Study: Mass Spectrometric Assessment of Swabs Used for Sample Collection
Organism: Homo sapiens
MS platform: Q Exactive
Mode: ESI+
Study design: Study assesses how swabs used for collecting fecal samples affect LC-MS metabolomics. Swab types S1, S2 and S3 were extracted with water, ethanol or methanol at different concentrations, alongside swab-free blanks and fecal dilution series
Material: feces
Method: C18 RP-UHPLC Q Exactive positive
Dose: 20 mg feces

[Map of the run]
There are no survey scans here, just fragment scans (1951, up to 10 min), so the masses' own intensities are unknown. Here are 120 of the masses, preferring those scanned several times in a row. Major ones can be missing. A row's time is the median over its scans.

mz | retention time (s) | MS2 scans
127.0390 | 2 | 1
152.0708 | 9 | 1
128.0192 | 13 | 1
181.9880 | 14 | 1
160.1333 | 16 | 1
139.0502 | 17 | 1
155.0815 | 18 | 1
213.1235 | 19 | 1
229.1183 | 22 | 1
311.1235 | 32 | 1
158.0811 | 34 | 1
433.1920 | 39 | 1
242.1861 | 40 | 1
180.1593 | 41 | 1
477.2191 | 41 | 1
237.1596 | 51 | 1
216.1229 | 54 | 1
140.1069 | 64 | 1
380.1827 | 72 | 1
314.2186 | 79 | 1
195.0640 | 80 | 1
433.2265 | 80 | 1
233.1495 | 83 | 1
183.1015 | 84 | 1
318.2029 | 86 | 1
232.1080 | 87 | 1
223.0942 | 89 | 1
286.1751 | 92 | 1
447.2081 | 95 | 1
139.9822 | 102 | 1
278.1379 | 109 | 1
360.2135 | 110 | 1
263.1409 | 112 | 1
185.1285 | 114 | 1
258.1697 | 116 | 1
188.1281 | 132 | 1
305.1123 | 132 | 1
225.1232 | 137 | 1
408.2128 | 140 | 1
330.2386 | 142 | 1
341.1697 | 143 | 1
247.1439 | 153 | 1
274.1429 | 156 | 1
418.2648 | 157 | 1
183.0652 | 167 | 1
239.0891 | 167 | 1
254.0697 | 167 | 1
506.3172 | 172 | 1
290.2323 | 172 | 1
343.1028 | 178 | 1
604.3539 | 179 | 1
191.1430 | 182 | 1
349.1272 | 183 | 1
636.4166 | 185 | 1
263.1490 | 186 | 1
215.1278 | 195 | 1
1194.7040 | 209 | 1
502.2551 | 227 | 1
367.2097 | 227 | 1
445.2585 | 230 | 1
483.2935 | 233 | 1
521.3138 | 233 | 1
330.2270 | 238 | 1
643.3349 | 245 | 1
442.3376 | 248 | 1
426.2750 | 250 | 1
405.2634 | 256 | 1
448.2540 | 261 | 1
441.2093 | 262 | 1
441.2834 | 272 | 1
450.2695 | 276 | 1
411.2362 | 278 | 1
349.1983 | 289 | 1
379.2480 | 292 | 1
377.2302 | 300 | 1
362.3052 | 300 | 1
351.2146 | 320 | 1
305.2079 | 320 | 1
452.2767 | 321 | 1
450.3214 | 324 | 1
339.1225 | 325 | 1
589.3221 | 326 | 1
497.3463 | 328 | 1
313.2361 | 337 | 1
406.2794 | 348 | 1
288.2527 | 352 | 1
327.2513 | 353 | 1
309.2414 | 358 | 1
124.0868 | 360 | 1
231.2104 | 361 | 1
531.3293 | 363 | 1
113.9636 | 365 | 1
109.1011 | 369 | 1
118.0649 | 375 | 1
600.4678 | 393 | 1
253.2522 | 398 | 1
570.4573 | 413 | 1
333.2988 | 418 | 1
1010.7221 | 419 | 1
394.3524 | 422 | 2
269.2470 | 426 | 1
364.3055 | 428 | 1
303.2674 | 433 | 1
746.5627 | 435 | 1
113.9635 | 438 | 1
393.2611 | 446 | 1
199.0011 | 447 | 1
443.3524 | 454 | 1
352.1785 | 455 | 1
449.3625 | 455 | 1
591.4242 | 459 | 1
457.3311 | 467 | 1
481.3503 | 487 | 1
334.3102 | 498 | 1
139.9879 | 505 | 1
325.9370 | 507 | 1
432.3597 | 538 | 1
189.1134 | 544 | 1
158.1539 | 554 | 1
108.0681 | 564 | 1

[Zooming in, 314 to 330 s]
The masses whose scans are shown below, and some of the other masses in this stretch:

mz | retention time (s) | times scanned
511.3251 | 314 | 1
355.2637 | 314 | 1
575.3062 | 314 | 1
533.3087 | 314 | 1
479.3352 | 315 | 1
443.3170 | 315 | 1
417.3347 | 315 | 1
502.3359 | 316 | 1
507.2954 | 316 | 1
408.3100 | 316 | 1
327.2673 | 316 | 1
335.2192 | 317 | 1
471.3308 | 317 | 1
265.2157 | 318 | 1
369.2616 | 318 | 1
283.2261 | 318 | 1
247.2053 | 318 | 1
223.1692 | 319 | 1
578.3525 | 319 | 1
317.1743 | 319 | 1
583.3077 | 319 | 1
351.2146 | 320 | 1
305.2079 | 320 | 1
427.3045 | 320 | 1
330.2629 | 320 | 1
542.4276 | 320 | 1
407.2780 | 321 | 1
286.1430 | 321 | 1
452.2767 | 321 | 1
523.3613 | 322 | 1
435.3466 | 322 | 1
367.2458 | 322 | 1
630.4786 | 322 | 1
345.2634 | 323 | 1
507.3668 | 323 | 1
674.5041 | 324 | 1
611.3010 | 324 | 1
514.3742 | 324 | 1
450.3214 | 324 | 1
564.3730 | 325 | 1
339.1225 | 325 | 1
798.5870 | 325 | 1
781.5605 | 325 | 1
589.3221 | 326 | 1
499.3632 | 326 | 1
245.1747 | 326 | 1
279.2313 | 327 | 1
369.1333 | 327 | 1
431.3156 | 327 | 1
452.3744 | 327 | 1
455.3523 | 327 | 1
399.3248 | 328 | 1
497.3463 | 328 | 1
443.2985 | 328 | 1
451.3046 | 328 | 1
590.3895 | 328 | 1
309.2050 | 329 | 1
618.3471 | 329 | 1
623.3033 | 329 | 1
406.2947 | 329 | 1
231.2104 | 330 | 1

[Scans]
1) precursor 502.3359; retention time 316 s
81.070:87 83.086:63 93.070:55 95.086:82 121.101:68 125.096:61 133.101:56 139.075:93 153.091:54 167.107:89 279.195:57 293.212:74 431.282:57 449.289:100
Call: Best ion formula, uncertain: C26H48NO8+. Confidence 0.57.
Possible structures for C26H44O8 [M+NH4]+ (probability): C=C1C(OC2OC(CO)C(O)C(O)C2O)CC2C(C)(C)C(O)CCC2(C)C1CCC(C)=CCO 0.43; other 0.57
Fragment ions: 81.070 C6H9+; 83.086 C6H11+; 93.070 C7H9+; 95.086 C7H11+; 121.101 C9H13+; 125.096 C8H13O+; 133.101 C10H13+; 139.075 C8H11O2+; 153.091 C9H13O2+; 167.107 C10H15O2+; 279.195 C17H27O3+; 293.212 C18H29O3+; 431.282 C26H39O5+; 449.289 C26H41O6+

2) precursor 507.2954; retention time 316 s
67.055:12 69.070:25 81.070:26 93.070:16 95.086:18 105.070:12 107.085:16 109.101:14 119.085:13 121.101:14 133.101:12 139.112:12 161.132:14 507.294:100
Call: By mass alone: 161.132 C12H17+, 133.101 C10H13+, 121.101 C9H13+, 119.085 C9H11+, 109.101 C8H13+, 107.085 C8H11+, 105.070 C8H9+, 95.086 C7H11+, 93.070 C7H9+, 81.070 C6H9+, 69.070 C5H9+, 67.055 C5H7+. No formula scored well. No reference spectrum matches.

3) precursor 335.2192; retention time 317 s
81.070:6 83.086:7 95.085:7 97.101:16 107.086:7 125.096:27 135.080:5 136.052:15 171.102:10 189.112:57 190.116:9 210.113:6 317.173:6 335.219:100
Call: By mass alone: 171.102 C9H15O3+, 107.086 C8H11+, 97.101 C7H13+, 95.085 C7H11+, 83.086 C6H11+, 81.070 C6H9+. Tentative formulas, best first: C15H31N2O6+, score 0.48; C18H32NaO4+, score 0.10. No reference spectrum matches.

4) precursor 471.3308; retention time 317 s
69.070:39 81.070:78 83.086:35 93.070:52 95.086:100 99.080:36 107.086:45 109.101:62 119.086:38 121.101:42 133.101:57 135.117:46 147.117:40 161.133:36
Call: Tentative formulas, best first: C26H47O7+, score 0.76. If right, neutral C26H46O7, [M+H]+. Under C26H47O7+: assigned ions: 161.133 C12H17+, 147.117 C11H15+, 135.117 C10H15+, 133.101 C10H13+, 121.101 C9H13+, 119.086 C9H11+, 109.101 C8H13+, 107.086 C8H11+, 99.080 C6H11O+, 95.086 C7H11+, 93.070 C7H9+, 83.086 C6H11+, 81.070 C6H9+, 69.070 C5H9+. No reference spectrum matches.

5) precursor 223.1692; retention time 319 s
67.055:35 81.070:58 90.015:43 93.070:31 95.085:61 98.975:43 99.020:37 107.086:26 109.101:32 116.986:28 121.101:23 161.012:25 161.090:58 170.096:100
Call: Composition C14H23O2+; not identified further. Much of the strong signal is not assigned to this ion.

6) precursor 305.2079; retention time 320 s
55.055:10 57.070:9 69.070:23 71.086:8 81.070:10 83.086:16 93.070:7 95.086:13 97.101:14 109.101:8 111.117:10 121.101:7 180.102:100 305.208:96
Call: Composition C17H30NaO3+; not identified further. This ion alone may not settle the call.

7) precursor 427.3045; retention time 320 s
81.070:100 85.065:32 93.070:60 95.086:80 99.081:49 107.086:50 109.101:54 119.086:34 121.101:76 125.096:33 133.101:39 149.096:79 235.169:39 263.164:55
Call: Best ion formula, uncertain: C24H43O6+. This spectrum alone may not be enough to confirm it. Confidence 0.59.
Fragment ions: 81.070 C6H9+; 85.065 C5H9O+; 93.070 C7H9+; 95.086 C7H11+; 99.081 C6H11O+; 107.086 C8H11+; 109.101 C8H13+; 119.086 C9H11+; 121.101 C9H13+; 125.096 C8H13O+; 133.101 C10H13+; 149.096 C10H13O+; 235.169 C15H23O2+

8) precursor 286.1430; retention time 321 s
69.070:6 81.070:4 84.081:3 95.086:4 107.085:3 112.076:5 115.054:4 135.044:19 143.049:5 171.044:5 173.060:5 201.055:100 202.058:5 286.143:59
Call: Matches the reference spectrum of Piperine. Formula C17H19NO3, ion [M+H]+, structure O=C(C=CC=Cc1ccc2c(c1)OCO2)N1CCCCC1.
Fragment ions: 69.070 C5H9+; 84.081 C5H10N+ tetrahydropyridinium (piperidine type); 112.076 C6H10NO+ (piece *C(=O)N1CCCCC1); 115.054 C9H7+; 135.044 C8H7O2+; 143.049 C10H7O+; 171.044 C11H7O2+; 173.060 C11H9O2+ (piece *C=CC=Cc1ccc2c(c1)OCO2); 201.055 C12H9O3+ (piece *C(=O)C=CC=Cc1ccc2c(c1)OCO2); 286.143 precursor

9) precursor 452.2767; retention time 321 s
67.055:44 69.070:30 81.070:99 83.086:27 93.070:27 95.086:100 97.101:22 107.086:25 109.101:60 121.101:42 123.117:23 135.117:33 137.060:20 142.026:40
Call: Tentative formulas, best first: C21H43NO7P+, score 0.55. If right, neutral C21H42NO7P, [M+H]+. Under C21H43NO7P+: fragments: 142.026 C2H9NO4P+, 137.060 C8H9O2+, 135.117 C10H15+, 123.117 C9H15+, 121.101 C9H13+, 109.101 C8H13+, 107.086 C8H11+, 97.101 C7H13+, 95.086 C7H11+, 93.070 C7H9+, 83.086 C6H11+, 81.070 C6H9+, 69.070 C5H9+, 67.055 C5H7+. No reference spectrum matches.

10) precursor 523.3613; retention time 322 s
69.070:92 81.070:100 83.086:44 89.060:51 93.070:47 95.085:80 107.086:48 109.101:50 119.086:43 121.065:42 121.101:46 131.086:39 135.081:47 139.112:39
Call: Best ion formula, uncertain: C30H51O7+. This ion alone may not settle the call. Confidence 0.67.
Fragment ions: 69.070 C5H9+; 81.070 C6H9+; 83.086 C6H11+; 93.070 C7H9+; 95.085 C7H11+; 107.086 C8H11+; 109.101 C8H13+; 119.086 C9H11+; 121.065 C8H9O+; 121.101 C9H13+; 131.086 C10H11+; 135.081 C9H11O+; 139.112 C9H15O+

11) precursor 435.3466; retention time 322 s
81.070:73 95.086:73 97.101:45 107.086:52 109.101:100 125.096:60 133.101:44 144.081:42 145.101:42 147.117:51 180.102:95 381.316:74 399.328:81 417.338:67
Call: Best ion formula, uncertain: C27H47O4+. Confidence 0.81.
Fragment ions: 81.070 C6H9+; 95.086 C7H11+; 97.101 C7H13+; 107.086 C8H11+; 109.101 C8H13+; 125.096 C8H13O+; 133.101 C10H13+; 145.101 C11H13+; 147.117 C11H15+; 381.316 C27H41O+; 399.328 C27H43O2+; 417.338 C27H45O3+

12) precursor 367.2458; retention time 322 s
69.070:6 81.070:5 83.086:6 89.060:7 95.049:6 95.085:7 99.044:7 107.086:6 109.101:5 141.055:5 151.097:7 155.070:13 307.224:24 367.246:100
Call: Likely formula C19H36O5 ([M+Na]+, ion C19H36NaO5+). This ion alone may not settle the call. Confidence 0.92.
Fragment ions: 69.070 C5H9+; 81.070 C6H9+; 83.086 C6H11+; 95.049 C6H7O+; 95.085 C7H11+; 99.044 C5H7O2+; 107.086 C8H11+; 109.101 C8H13+; 141.055 C7H9O3+; 151.097 C6H15O4+; 155.070 C8H11O3+; 307.224 C17H32NaO3+; 367.246 precursor

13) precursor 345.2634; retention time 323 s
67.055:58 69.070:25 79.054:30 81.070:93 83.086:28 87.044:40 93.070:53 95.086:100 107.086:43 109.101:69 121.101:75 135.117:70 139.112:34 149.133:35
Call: Comes out with scan 12, and together they fit one molecule, C19H36O5, as [M+Na]+ there and [M+H]+ here. That would make the ion C19H37O5+.
Fragment ions: 67.055 C5H7+; 69.070 C5H9+; 79.054 C6H7+; 81.070 C6H9+; 83.086 C6H11+; 93.070 C7H9+; 95.086 C7H11+; 107.086 C8H11+; 109.101 C8H13+; 121.101 C9H13+; 135.117 C10H15+; 139.112 C9H15O+; 149.133 C11H17+

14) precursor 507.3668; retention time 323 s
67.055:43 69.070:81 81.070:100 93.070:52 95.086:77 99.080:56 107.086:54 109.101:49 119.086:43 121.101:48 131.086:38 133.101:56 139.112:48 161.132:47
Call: Composition C30H51O6+; not identified further. Confidence 1.00.
Fragment ions: 67.055 C5H7+; 69.070 C5H9+; 81.070 C6H9+; 93.070 C7H9+; 95.086 C7H11+; 99.080 C6H11O+; 107.086 C8H11+; 109.101 C8H13+; 119.086 C9H11+; 121.101 C9H13+; 131.086 C10H11+; 133.101 C10H13+; 139.112 C9H15O+; 161.132 C12H17+

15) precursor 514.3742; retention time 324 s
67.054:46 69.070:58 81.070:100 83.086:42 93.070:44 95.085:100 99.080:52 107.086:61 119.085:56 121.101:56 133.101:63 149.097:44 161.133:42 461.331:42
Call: Tentative formulas, best first: C28H52NO7+, score 0.79. Under C28H52NO7+: assigned product ions: 161.133 C12H17+, 149.097 C10H13O+, 133.101 C10H13+, 121.101 C9H13+, 119.085 C9H11+, 107.086 C8H11+, 99.080 C6H11O+, 95.085 C7H11+, 93.070 C7H9+, 83.086 C6H11+, 81.070 C6H9+, 69.070 C5H9+, 67.054 C5H7+. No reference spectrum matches. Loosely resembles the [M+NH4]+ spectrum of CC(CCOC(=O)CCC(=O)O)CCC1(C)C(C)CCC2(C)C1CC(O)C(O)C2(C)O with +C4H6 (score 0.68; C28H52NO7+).

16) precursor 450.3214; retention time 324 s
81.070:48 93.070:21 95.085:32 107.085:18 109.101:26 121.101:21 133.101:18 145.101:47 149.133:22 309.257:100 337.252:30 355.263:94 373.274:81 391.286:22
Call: Composition C26H44NO5+; not identified further. Confidence 1.00.
Fragment ions: 81.070 C6H9+; 93.070 C7H9+; 95.085 C7H11+; 107.085 C8H11+; 109.101 C8H13+; 121.101 C9H13+; 133.101 C10H13+; 145.101 C11H13+; 149.133 C11H17+; 309.257 C23H33+; 337.252 C24H33O+; 355.263 C24H35O2+; 373.274 C24H37O3+; 391.286 C24H39O4+

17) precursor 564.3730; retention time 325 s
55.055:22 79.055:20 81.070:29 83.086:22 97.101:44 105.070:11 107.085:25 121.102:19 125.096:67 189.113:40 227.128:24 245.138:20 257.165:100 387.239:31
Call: Likely formula C28H50O10 ([M+NH4]+, ion C28H54NO10+). This scan alone may not settle the call. Confidence 0.88.
Fragment ions: 55.055 C4H7+; 79.055 C6H7+; 81.070 C6H9+; 83.086 C6H11+; 97.101 C7H13+; 105.070 C8H9+; 107.085 C8H11+; 121.102 C9H13+; 125.096 C8H13O+; 189.113 C9H17O4+; 227.128 C12H19O4+; 245.138 C12H21O5+; 387.239 C20H35O7+

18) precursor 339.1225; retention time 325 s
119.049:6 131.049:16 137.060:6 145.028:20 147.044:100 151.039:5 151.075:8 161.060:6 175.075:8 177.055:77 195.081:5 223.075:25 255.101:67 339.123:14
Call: Putatively Demethoxycurcumin (C20H18O5, [M+H]+): COc1cc(C=CC(=O)CC(=O)C=Cc2ccc(O)cc2)ccc1O No standard was run, so an isomer is possible.
Fragment ions: 119.049 C8H7O+ (piece *C=Cc1ccc(O)cc1); 131.049 C9H7O+; 137.060 C8H9O2+; 145.028 C9H5O2+; 147.044 C9H7O2+ coumaroyl acylium; 151.039 C8H7O3+; 151.075 C9H11O2+; 161.060 C10H9O2+ (piece *CC(=O)C=Cc1ccc(O)cc1); 175.075 C11H11O2+; 177.055 C10H9O3+ feruloyl acylium; 195.081 C14H11O+; 223.075 C15H11O2+; 255.101 C16H15O3+; 339.123 precursor

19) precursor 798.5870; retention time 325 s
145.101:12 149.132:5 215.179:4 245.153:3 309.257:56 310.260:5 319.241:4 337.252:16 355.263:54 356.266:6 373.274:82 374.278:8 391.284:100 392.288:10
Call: Likely 12-Ketolithocholic acid, CC(CCC(=O)O)C1CCC2C3CCC4CC(O)CCC4(C)C3CC(=O)C12C or a close isomer (C24H38O4, [2M+NH4]+). Confidence 0.78. Likely class: Steroids and steroid derivatives. This ion alone may not settle the call.
Fragment ions: 145.101 C11H13+; 149.132 C11H17+; 309.257 C23H33+; 337.252 C24H33O+; 355.263 C24H35O2+; 373.274 C24H37O3+; 391.284 C24H39O4+

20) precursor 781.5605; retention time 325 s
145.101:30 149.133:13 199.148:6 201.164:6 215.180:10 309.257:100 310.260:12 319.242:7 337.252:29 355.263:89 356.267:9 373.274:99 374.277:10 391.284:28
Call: Elutes with scan 19, and together they fit one molecule, C24H38O4, as [2M+NH4]+ there and [2M+H]+ here. So this ion is probably C48H77O8+.
Fragment ions: 145.101 C11H13+; 149.133 C11H17+; 199.148 C15H19+; 201.164 C15H21+; 215.180 C16H23+; 309.257 C23H33+; 319.242 C24H31+; 337.252 C24H33O+; 355.263 C24H35O2+; 373.274 C24H37O3+; 391.284 C24H39O4+

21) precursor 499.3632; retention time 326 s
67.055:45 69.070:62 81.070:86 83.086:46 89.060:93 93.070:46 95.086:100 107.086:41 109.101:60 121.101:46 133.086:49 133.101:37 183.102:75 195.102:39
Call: Tentative formulas, best first: C28H51O7+, score 0.79. If right, neutral C28H50O7, [M+H]+. Under C28H51O7+: peaks explained: 195.102 C11H15O3+, 183.102 C10H15O3+, 133.101 C10H13+, 121.101 C9H13+, 109.101 C8H13+, 107.086 C8H11+, 95.086 C7H11+, 93.070 C7H9+, 83.086 C6H11+, 81.070 C6H9+, 69.070 C5H9+, 67.055 C5H7+. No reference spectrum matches. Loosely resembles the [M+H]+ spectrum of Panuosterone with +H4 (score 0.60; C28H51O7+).

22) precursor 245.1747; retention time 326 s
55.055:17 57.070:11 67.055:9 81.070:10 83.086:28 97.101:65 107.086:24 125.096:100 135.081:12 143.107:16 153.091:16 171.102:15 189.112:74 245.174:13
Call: Likely formula C13H24O4 ([M+H]+, ion C13H25O4+). Confidence 0.99.
Possible structures for C13H24O4 [M+H]+ (probability): 9-butoxy-9-oxononanoic acid, CCCCOC(=O)CCCCCCCC(=O)O (in silico) 0.16; other 0.84
Fragment ions: 55.055 C4H7+; 57.070 C4H9+; 67.055 C5H7+; 81.070 C6H9+; 83.086 C6H11+; 97.101 C7H13+; 107.086 C8H11+; 125.096 C8H13O+; 143.107 C8H15O2+; 171.102 C9H15O3+; 189.112 C9H17O4+; 245.174 precursor

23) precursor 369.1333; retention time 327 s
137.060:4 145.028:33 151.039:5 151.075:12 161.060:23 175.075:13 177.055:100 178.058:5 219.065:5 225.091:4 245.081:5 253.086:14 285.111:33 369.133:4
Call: C21H20O6, seen as [M+H]+. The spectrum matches curcumin, COc1cc(C=CC(=O)CC(=O)C=Cc2ccc(O)c(OC)c2)ccc1O (MSI level 2). Could also be COc1cc(C=CC(=O)C=C(O)C=Cc2ccc(O)c(OC)c2)ccc1O.
Fragment ions: 137.060 C8H9O2+; 145.028 C9H5O2+; 151.039 C8H7O3+; 151.075 C9H11O2+; 161.060 C10H9O2+; 175.075 C11H11O2+; 177.055 C10H9O3+; 219.065 C12H11O4+; 225.091 C15H13O2+; 245.081 C14H13O4+; 253.086 C16H13O3+; 285.111 C17H17O4+; 369.133 precursor

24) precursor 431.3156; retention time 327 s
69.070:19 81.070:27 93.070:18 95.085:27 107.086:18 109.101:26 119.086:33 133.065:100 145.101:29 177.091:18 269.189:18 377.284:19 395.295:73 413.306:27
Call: Best ion formula, uncertain: C27H43O4+. This scan alone may not settle the call. Confidence 0.80.
Fragment ions: 69.070 C5H9+; 81.070 C6H9+; 93.070 C7H9+; 95.085 C7H11+; 107.086 C8H11+; 109.101 C8H13+; 119.086 C9H11+; 133.065 C9H9O+; 145.101 C11H13+; 177.091 C11H13O2+; 269.189 C19H25O+; 377.284 C27H37O+; 395.295 C27H39O2+; 413.306 C27H41O3+

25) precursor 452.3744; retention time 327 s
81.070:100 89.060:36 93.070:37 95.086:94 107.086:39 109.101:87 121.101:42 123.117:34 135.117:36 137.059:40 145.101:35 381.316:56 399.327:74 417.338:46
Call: Losses from the precursor: H2O + NH3 to 417.338. By mass alone: 145.101 C11H13+, 135.117 C10H15+, 123.117 C9H15+, 121.101 C9H13+, 109.101 C8H13+, 107.086 C8H11+, 95.086 C7H11+, 93.070 C7H9+, 89.060 C4H9O2+, 81.070 C6H9+. Often a marker: 89.060 (polyethylene glycol unit); isomers are possible. No formula scored well. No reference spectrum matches.

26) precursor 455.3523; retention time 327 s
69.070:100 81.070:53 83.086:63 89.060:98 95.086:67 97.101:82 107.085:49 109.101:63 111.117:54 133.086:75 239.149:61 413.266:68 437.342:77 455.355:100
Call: Losses from the precursor: H2O to 437.342. By mass alone: 111.117 C8H15+, 109.101 C8H13+, 107.085 C8H11+, 97.101 C7H13+, 95.086 C7H11+, 89.060 C4H9O2+, 83.086 C6H11+, 81.070 C6H9+, 69.070 C5H9+. Often a marker: 89.060 (polyethylene glycol unit); isomers are possible. No formula scored well. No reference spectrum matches.

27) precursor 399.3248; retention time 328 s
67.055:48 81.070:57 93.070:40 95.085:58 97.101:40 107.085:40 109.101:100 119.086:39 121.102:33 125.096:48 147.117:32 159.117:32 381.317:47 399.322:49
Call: Composition C27H43O2+; not identified further. Confidence 1.00.
Fragment ions: 67.055 C5H7+; 81.070 C6H9+; 93.070 C7H9+; 95.085 C7H11+; 97.101 C7H13+; 107.085 C8H11+; 109.101 C8H13+; 119.086 C9H11+; 121.102 C9H13+; 125.096 C8H13O+; 147.117 C11H15+; 159.117 C12H15+; 381.317 C27H41O+; 399.322 precursor

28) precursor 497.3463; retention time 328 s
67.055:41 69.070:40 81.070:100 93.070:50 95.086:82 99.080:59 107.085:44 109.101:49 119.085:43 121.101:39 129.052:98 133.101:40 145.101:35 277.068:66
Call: By mass alone: 145.101 C11H13+, 133.101 C10H13+, 121.101 C9H13+, 119.085 C9H11+, 109.101 C8H13+, 107.085 C8H11+, 95.086 C7H11+, 93.070 C7H9+, 81.070 C6H9+, 69.070 C5H9+, 67.055 C5H7+. No formula scored well. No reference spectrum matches.

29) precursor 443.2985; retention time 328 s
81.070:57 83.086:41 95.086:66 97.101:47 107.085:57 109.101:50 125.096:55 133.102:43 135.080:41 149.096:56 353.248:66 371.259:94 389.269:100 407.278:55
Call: Formula C24H42O7 ([M+H]+), rings plus double bonds: 4. No structure assigned.
Fragment ions: 81.070 C6H9+; 83.086 C6H11+; 95.086 C7H11+; 97.101 C7H13+; 107.085 C8H11+; 109.101 C8H13+; 125.096 C8H13O+; 133.102 C10H13+; 135.080 C9H11O+; 149.096 C10H13O+; 353.248 C24H33O2+; 371.259 C24H35O3+; 389.269 C24H37O4+; 407.278 C24H39O5+

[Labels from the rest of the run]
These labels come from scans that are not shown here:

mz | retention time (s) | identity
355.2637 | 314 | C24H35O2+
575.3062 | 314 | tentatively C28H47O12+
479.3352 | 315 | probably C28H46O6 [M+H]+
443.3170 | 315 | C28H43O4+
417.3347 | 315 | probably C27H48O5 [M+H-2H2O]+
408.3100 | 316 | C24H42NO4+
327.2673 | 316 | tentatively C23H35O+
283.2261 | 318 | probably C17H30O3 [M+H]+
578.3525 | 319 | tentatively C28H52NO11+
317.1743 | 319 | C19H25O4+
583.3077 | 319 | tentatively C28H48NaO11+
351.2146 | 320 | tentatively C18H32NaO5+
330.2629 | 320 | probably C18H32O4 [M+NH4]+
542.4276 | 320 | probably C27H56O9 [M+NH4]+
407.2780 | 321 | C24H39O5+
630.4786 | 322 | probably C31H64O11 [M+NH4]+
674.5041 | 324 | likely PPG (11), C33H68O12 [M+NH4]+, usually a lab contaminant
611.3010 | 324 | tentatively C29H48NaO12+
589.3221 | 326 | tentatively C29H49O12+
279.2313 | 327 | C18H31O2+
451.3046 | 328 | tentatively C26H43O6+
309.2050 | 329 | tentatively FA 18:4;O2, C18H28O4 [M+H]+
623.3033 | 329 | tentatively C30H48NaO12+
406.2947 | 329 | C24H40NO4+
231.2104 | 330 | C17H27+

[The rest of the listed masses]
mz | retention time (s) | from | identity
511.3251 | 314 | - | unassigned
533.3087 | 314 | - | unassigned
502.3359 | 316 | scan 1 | tentatively C26H48NO8+
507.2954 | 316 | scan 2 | unassigned
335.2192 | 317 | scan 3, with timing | probably [M+Na]+ of the molecule that gives 330.2629 (C18H32O4)
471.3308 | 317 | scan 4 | unassigned
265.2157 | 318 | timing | probably [M+H-H2O]+ of the molecule that gives 283.2261 (C17H30O3)
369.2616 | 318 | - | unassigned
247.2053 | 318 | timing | probably [M+H-2H2O]+ of the molecule that gives 283.2261 (C17H30O3)
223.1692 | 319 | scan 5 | probably C14H23O2+ (the spectrum may be mixed)
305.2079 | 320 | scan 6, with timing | probably [M+Na]+ of the molecule that gives 283.2261 (C17H30O3)
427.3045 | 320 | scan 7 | tentatively C24H43O6+
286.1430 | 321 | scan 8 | putatively Piperine, C17H19NO3 [M+H]+
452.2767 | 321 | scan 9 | unassigned
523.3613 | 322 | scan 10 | tentatively C30H51O7+
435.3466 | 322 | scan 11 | tentatively C27H47O4+
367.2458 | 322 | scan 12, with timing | probably [M+Na]+ of the molecule that gives 345.2634 (C19H36O5)
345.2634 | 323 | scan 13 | probably C19H36O5 [M+H]+
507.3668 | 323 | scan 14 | C30H51O6+
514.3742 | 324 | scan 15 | unassigned
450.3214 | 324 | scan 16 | C26H44NO5+
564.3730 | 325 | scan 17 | probably C28H50O10 [M+NH4]+
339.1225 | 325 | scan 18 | putatively Demethoxycurcumin, C20H18O5 [M+H]+
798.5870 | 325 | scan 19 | likely 12-Ketolithocholic acid or an isomer, C24H38O4 [2M+NH4]+
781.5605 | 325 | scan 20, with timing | probably [2M+H]+ of the molecule that gives 798.5870 (likely 12-Ketolithocholic acid or an isomer)
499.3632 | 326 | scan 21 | unassigned
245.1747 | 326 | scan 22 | probably C13H24O4 [M+H]+
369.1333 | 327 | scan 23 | putatively curcumin or an isomer, C21H20O6 [M+H]+
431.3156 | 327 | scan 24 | tentatively C27H43O4+
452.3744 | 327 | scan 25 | unassigned
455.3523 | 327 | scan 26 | unassigned
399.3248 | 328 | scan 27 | C27H43O2+
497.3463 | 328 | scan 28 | unassigned
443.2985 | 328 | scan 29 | probably C24H42O7 [M+H]+
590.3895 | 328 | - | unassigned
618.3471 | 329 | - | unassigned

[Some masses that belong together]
- At 318 s, 4 masses probably come from one molecule, C17H30O3: 283.2261 [M+H]+, 305.2079 [M+Na]+, 265.2157 [M+H-H2O]+ and 247.2053 [M+H-2H2O]+.
- At 320 s, 2 masses probably come from one molecule, C18H32O4: 330.2629 [M+NH4]+ and 335.2192 [M+Na]+.
- At 323 s, 2 masses probably come from one molecule, C19H36O5: 345.2634 [M+H]+ and 367.2458 [M+Na]+.
- At 325 s, 2 masses probably come from one molecule, likely 12-Ketolithocholic acid or an isomer (C24H38O4): 798.5870 [2M+NH4]+ and 781.5605 [2M+H]+.